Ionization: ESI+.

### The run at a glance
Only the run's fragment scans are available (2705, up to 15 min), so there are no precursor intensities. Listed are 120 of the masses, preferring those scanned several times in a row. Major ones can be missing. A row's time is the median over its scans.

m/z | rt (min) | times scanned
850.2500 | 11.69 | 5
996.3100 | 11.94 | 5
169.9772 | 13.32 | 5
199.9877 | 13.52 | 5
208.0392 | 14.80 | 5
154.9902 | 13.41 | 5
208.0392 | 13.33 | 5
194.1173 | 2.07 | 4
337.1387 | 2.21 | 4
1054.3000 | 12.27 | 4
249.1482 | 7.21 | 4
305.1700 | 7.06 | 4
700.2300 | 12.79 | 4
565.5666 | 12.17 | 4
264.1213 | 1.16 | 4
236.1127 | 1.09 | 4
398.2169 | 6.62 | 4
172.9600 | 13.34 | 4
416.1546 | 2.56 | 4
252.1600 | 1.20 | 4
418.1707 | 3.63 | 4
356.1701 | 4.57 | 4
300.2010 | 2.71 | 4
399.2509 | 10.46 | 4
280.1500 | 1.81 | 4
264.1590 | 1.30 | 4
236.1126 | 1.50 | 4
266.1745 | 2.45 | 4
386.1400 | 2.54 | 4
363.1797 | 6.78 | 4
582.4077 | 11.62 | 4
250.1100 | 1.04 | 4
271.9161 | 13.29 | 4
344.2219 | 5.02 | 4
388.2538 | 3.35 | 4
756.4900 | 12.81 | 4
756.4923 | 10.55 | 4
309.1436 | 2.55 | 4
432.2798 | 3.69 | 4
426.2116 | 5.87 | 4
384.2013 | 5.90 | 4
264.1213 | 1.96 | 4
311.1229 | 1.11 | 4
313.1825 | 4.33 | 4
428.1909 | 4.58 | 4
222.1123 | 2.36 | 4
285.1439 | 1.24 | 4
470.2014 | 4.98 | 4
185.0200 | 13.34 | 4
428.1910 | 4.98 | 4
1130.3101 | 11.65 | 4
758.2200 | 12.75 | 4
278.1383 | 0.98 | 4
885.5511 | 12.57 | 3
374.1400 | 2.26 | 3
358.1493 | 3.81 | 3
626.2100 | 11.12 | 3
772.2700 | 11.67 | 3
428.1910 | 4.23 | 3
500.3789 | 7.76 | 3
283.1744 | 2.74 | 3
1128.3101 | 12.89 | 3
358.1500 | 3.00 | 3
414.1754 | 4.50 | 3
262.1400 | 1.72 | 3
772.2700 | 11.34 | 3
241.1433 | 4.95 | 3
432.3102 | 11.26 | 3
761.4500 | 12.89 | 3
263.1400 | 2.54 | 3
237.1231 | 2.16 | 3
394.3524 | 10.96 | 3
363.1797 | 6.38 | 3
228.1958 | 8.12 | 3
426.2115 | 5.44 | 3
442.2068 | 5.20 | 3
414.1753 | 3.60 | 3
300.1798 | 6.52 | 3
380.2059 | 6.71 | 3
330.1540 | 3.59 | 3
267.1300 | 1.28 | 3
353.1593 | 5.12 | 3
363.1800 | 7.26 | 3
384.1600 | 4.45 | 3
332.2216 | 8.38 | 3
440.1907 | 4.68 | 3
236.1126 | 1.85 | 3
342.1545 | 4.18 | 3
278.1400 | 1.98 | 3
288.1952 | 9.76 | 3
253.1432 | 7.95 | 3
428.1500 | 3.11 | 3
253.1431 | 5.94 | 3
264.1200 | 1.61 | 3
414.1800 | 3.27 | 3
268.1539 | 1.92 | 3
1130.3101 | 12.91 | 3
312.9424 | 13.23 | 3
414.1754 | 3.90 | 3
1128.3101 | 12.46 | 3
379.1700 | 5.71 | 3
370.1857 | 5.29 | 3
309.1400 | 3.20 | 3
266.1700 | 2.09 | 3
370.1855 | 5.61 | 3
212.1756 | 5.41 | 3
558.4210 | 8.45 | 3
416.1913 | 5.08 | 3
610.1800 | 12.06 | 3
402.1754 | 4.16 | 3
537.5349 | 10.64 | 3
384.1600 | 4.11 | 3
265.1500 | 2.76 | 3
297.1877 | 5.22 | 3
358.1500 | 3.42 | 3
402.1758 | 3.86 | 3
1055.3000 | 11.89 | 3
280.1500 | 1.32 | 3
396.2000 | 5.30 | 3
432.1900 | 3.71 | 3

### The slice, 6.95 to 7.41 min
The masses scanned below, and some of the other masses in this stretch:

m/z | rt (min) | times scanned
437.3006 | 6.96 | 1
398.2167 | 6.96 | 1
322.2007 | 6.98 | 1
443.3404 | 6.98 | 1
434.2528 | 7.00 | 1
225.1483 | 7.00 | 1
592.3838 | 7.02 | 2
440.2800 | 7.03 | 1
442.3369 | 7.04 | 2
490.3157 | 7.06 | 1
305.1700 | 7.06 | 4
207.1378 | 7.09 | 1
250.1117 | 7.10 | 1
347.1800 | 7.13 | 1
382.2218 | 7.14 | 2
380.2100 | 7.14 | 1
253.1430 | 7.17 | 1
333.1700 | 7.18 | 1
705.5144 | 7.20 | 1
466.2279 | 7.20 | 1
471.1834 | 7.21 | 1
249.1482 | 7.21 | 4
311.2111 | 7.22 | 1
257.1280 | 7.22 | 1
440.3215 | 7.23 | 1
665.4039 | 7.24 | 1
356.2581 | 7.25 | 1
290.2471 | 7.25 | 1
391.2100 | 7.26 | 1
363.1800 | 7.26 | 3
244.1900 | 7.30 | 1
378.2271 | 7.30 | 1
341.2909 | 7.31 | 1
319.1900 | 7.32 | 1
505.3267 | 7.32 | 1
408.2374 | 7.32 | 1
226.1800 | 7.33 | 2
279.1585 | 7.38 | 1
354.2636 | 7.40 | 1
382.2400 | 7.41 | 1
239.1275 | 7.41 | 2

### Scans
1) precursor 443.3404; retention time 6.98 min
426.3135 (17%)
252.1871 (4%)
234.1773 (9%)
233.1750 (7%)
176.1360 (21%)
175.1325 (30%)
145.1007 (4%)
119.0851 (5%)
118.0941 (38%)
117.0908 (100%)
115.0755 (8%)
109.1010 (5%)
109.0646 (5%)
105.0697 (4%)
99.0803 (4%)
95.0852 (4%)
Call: Losses from the precursor: NH3 to 426.3135. Best ion formula, uncertain: C21H48NO8+. What was isolated is the M+1 isotope of that ion.

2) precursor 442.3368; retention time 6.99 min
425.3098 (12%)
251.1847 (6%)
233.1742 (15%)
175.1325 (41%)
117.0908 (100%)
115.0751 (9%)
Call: Losses from the precursor: NH3 to 425.3098. [M+NH4]+ of C21H44O8, probably PPG (7), CC(O)COC(C)COC(C)COC(C)COC(C)COC(C)COC(C)CO. Likely class: Organooxygen compounds.
Ranked candidates for C21H44O8 [M+NH4]+: PPG (7), CC(O)COC(C)COC(C)COC(C)COC(C)COC(C)COC(C)CO (0.76); CC(O)COCC(C)OCC(C)OCC(C)OCC(C)OCC(C)OCC(C)O (0.04); not listed (0.20)

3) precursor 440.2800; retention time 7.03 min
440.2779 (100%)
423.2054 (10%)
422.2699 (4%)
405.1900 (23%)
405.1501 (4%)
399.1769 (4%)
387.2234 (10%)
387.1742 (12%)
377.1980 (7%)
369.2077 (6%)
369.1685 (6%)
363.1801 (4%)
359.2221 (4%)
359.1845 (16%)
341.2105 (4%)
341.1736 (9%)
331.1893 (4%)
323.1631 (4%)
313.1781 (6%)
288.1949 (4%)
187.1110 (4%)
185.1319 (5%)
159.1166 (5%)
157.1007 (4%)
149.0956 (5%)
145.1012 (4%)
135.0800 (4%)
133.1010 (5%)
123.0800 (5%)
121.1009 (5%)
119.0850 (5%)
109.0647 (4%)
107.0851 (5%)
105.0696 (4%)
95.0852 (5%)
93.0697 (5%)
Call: Losses from the precursor: H2O to 422.2699. Fragments with one fitting formula: 159.1166 C12H15+, 149.0956 C10H13O+, 119.0850 C9H11+, 95.0852 C7H11+, 93.0697 C7H9+.

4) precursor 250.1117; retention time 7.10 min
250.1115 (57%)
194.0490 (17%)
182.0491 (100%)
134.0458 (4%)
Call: Losses from the precursor: C4H8 to 194.0490, C5H8 to 182.0491. [M+H]+ of C11H15N5S; best candidate, uncertain: N-(3-methylbut-2-enyl)-2-methylsulfanyl-7H-purin-6-amine, CSc1nc(NCC=C(C)C)c2[nH]cnc2n1.
Ranked candidates for C11H15N5S [M+H]+: N-(3-methylbut-2-enyl)-2-methylsulfanyl-7H-purin-6-amine, CSc1nc(NCC=C(C)C)c2[nH]cnc2n1 (0.61); not listed (0.39)

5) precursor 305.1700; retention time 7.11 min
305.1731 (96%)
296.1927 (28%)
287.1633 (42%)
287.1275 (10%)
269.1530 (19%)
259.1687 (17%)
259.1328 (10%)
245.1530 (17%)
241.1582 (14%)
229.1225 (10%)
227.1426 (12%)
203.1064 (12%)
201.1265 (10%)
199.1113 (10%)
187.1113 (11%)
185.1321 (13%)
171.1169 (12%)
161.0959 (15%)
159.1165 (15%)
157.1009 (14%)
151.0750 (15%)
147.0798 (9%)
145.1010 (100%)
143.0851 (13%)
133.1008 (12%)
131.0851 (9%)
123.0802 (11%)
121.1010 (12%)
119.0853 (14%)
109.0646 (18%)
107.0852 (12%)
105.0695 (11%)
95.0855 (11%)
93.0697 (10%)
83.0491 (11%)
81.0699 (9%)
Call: Likely calcium adduct ion: CaC13H31NO2S+.

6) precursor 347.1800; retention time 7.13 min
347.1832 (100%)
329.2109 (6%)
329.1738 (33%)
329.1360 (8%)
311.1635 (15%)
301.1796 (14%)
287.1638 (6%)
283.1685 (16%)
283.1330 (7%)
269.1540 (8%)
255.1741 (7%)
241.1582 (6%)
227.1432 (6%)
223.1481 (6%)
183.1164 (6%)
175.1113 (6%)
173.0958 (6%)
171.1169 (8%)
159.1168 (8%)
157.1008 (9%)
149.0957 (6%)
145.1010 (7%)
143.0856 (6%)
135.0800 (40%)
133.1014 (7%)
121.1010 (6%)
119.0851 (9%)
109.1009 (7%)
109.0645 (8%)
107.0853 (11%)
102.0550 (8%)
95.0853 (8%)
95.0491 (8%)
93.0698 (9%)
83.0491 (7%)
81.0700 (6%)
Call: Fragments with one fitting formula: 157.1008 C12H13+, 135.0800 C9H11O+, 119.0851 C9H11+, 107.0853 C8H11+, 93.0698 C7H9+.

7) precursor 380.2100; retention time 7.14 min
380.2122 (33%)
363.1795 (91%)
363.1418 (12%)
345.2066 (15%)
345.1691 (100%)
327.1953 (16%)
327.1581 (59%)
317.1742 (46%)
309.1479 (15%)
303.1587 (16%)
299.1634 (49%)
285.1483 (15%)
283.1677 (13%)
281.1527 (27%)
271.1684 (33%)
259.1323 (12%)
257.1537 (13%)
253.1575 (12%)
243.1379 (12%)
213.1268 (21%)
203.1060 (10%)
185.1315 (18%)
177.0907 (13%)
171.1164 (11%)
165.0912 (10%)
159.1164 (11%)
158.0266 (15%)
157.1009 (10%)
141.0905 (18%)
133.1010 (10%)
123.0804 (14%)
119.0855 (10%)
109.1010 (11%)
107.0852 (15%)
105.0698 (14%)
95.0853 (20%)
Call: Fragments with one fitting formula: 141.0905 C8H13O2+, 123.0804 C8H11O+, 107.0852 C8H11+, 105.0698 C8H9+, 95.0853 C7H11+.

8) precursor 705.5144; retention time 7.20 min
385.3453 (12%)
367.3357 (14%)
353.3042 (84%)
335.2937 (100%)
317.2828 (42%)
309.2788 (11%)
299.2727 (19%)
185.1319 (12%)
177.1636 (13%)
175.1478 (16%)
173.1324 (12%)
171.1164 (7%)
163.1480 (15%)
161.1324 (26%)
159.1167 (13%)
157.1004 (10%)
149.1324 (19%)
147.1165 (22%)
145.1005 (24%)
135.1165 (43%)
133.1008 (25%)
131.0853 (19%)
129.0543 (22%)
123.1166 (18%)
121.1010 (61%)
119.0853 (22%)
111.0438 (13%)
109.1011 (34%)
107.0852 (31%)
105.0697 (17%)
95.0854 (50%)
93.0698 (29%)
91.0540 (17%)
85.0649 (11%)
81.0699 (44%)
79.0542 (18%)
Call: Fragments with one fitting formula: 135.1165 C10H15+, 109.1011 C8H13+, 107.0852 C8H11+, 95.0854 C7H11+, 81.0699 C6H9+. Formula candidates: C38H73O11+, score 0.81. The first would be C38H72O11 as [M+H]+.

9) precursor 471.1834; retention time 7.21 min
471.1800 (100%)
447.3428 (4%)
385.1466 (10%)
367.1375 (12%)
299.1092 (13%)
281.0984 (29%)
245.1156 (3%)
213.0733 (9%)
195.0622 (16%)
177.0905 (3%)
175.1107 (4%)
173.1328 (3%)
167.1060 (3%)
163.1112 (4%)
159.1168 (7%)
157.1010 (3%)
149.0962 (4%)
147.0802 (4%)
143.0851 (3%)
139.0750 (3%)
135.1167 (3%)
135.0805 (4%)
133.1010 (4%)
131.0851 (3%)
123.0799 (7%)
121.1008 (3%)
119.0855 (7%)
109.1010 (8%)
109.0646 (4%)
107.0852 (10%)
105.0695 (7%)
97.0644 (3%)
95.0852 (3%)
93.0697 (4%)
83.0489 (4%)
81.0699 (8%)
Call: Fragments with one fitting formula: 119.0855 C9H11+, 109.1010 C8H13+, 107.0852 C8H11+, 105.0695 C8H9+, 81.0699 C6H9+. Formula candidates: C20H32NaO11+, score 0.47.

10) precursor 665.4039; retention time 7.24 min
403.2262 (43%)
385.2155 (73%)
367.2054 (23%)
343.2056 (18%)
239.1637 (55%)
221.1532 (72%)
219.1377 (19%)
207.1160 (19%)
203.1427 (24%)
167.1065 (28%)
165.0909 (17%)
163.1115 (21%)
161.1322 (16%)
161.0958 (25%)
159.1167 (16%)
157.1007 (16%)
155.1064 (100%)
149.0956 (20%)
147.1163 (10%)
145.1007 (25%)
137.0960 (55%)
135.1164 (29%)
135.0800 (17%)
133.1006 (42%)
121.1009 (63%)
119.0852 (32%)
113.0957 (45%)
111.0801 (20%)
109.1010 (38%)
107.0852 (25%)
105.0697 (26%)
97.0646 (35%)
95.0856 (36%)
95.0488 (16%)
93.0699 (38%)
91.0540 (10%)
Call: Best ion formula, uncertain: C40H57O8+.

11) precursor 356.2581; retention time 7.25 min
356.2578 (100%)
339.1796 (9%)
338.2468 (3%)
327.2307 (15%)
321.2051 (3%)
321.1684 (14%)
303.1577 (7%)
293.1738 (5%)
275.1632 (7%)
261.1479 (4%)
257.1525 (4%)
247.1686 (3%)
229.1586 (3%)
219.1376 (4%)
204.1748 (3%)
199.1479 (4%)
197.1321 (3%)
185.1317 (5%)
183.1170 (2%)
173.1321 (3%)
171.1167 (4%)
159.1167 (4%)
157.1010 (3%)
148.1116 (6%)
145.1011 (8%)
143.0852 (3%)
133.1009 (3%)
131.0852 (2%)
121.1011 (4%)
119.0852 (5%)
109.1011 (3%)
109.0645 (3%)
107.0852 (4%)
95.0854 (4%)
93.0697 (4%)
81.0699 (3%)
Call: Losses from the precursor: H2O to 338.2468. C23H34NO2+; most likely C23H33NO2 as [M+H]+. No structure assigned.

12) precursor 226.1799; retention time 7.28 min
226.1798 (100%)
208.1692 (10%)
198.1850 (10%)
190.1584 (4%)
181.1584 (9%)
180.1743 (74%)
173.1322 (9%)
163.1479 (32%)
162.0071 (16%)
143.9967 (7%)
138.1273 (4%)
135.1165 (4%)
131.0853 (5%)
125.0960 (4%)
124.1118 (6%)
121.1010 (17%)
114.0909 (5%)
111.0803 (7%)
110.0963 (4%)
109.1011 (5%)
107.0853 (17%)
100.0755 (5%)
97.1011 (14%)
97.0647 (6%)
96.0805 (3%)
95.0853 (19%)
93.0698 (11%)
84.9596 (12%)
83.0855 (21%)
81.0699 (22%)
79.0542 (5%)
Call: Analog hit: Brassylic acid | O=C(O)CCCCCCCCCCCC(=O)O | [M+H-H2O]+ | delta -0.9840 | +HN -O. 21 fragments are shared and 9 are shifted. That gives C13H24NO2+. The scaffold is a hypothesis.

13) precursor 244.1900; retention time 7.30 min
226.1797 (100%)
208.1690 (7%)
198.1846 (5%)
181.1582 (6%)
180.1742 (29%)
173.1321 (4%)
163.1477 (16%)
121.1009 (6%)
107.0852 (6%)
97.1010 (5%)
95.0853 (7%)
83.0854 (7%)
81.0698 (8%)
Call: C13H26NO3+; most likely C13H25NO3 as [M+H]+. No structure assigned.
Ranked candidates for C13H25NO3 [M+H]+: 13-amino-13-oxotridecanoic acid, NC(=O)CCCCCCCCCCCC(=O)O (in silico) (0.21); not listed (0.79)

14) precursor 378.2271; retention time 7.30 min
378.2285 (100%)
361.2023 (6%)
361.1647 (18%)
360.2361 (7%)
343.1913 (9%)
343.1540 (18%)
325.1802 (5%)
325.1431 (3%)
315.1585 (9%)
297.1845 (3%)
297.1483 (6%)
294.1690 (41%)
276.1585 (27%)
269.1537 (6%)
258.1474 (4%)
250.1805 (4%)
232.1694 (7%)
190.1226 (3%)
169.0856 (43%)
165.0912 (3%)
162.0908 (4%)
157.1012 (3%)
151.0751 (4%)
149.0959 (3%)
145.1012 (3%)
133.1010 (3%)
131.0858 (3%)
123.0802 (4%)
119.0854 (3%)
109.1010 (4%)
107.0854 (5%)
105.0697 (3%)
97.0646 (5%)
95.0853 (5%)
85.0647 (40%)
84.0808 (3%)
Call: The ion is C21H32NO5+.

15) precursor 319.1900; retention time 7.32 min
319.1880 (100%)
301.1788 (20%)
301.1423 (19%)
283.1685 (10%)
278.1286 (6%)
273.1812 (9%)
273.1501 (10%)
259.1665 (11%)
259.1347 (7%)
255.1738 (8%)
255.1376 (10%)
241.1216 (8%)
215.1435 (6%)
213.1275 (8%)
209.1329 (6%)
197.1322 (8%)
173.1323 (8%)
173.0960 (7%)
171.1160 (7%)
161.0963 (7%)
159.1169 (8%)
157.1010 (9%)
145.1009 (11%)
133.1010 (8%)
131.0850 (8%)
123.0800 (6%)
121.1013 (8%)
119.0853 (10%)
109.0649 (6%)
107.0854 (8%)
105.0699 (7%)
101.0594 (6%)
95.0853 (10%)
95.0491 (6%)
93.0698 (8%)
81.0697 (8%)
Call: The ion is C19H27O4+.

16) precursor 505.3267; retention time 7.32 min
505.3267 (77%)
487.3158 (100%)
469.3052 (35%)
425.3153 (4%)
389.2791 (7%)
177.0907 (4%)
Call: The ion is C28H45N2O6+.

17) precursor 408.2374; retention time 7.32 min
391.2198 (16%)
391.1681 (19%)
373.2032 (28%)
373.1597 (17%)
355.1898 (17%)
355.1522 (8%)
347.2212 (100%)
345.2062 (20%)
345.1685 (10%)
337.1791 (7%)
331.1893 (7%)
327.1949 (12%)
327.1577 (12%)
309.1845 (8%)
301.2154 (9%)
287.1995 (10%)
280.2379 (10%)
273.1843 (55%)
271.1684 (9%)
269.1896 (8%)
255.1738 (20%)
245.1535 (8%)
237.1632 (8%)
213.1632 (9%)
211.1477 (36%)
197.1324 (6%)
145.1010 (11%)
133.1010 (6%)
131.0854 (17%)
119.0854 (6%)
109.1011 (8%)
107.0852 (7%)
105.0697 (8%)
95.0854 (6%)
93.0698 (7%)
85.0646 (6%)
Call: C22H34NO6+; most likely C22H30O6 as [M+NH4]+. No structure assigned.

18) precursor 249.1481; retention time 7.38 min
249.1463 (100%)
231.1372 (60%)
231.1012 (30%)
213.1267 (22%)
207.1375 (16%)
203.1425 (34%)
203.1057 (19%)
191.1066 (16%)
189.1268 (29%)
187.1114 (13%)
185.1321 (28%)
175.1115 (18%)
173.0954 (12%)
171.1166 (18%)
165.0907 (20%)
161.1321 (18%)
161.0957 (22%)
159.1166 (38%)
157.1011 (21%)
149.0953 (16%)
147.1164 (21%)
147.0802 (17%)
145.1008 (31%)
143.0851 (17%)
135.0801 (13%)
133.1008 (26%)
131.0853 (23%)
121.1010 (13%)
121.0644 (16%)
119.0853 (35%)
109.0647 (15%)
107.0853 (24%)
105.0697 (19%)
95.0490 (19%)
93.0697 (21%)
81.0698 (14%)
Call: Formula C15H20O3, ion [M+H]+. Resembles parthenolide (C1(=C)C(=O)OC2C1CCC(C)=CCCC1(C)OC21) but not peak for peak; possibly an isomer. Ambiguous: Damsin (C=C1C(=O)OC2C1CCC(C)C1CCC(=O)C12C) fits too.

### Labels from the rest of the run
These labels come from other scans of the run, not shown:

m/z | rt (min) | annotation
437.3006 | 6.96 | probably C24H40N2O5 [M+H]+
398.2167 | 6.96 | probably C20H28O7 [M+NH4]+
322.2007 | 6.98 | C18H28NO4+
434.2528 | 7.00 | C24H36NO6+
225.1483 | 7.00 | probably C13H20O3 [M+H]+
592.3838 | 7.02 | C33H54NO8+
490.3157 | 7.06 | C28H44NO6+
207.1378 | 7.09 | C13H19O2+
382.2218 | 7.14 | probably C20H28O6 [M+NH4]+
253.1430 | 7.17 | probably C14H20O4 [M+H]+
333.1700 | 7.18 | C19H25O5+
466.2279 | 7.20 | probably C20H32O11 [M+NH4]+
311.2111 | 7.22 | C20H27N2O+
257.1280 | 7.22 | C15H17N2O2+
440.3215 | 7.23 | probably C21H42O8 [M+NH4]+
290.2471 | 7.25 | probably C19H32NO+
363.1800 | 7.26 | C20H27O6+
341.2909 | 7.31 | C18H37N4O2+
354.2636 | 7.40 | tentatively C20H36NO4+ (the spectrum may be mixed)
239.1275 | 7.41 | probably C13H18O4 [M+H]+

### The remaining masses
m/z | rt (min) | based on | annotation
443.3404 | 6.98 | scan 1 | perhaps an isotope peak of C21H48NO8+
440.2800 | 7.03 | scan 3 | no label
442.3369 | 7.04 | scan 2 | likely PPG (7), C21H44O8 [M+NH4]+, usually a lab contaminant
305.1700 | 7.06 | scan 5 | probably a calcium adduct ion
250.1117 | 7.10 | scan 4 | tentatively N-(3-methylbut-2-enyl)-2-methylsulfanyl-7H-purin-6-amine, C11H15N5S [M+H]+
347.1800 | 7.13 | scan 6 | no label
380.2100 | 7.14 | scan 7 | no label
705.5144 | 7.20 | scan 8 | no label
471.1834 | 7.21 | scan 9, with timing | probably [M+Na]+ of the molecule that gives 466.2279 (C20H32O11)
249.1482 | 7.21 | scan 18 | tentatively parthenolide or an isomer, C15H20O3 [M+H]+
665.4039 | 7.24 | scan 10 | tentatively C40H57O8+
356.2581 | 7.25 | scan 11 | probably C23H33NO2 [M+H]+
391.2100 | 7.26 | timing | probably [M+H]+ of the molecule that gives 408.2374 (C22H30O6)
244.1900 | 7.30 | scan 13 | probably C13H25NO3 [M+H]+
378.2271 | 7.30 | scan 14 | C21H32NO5+
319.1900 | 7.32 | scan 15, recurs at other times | C19H27O4+ (perhaps background, or a peak's tail)
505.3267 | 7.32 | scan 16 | C28H45N2O6+
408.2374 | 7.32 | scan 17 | probably C22H30O6 [M+NH4]+
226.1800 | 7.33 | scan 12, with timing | probably [M+H-H2O]+ of the molecule that gives 244.1900 (C13H25NO3)
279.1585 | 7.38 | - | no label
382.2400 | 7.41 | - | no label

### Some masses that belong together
- At 7.20 min, 2 masses probably come from one molecule, C20H32O11: 466.2279 [M+NH4]+ and 471.1834 [M+Na]+.
- At 7.30 min, 2 masses probably come from one molecule, C13H25NO3: 244.1900 [M+H]+ and 226.1800 [M+H-H2O]+.
- At 7.32 min, 2 masses probably come from one molecule, C22H30O6: 408.2374 [M+NH4]+ and 391.2100 [M+H]+.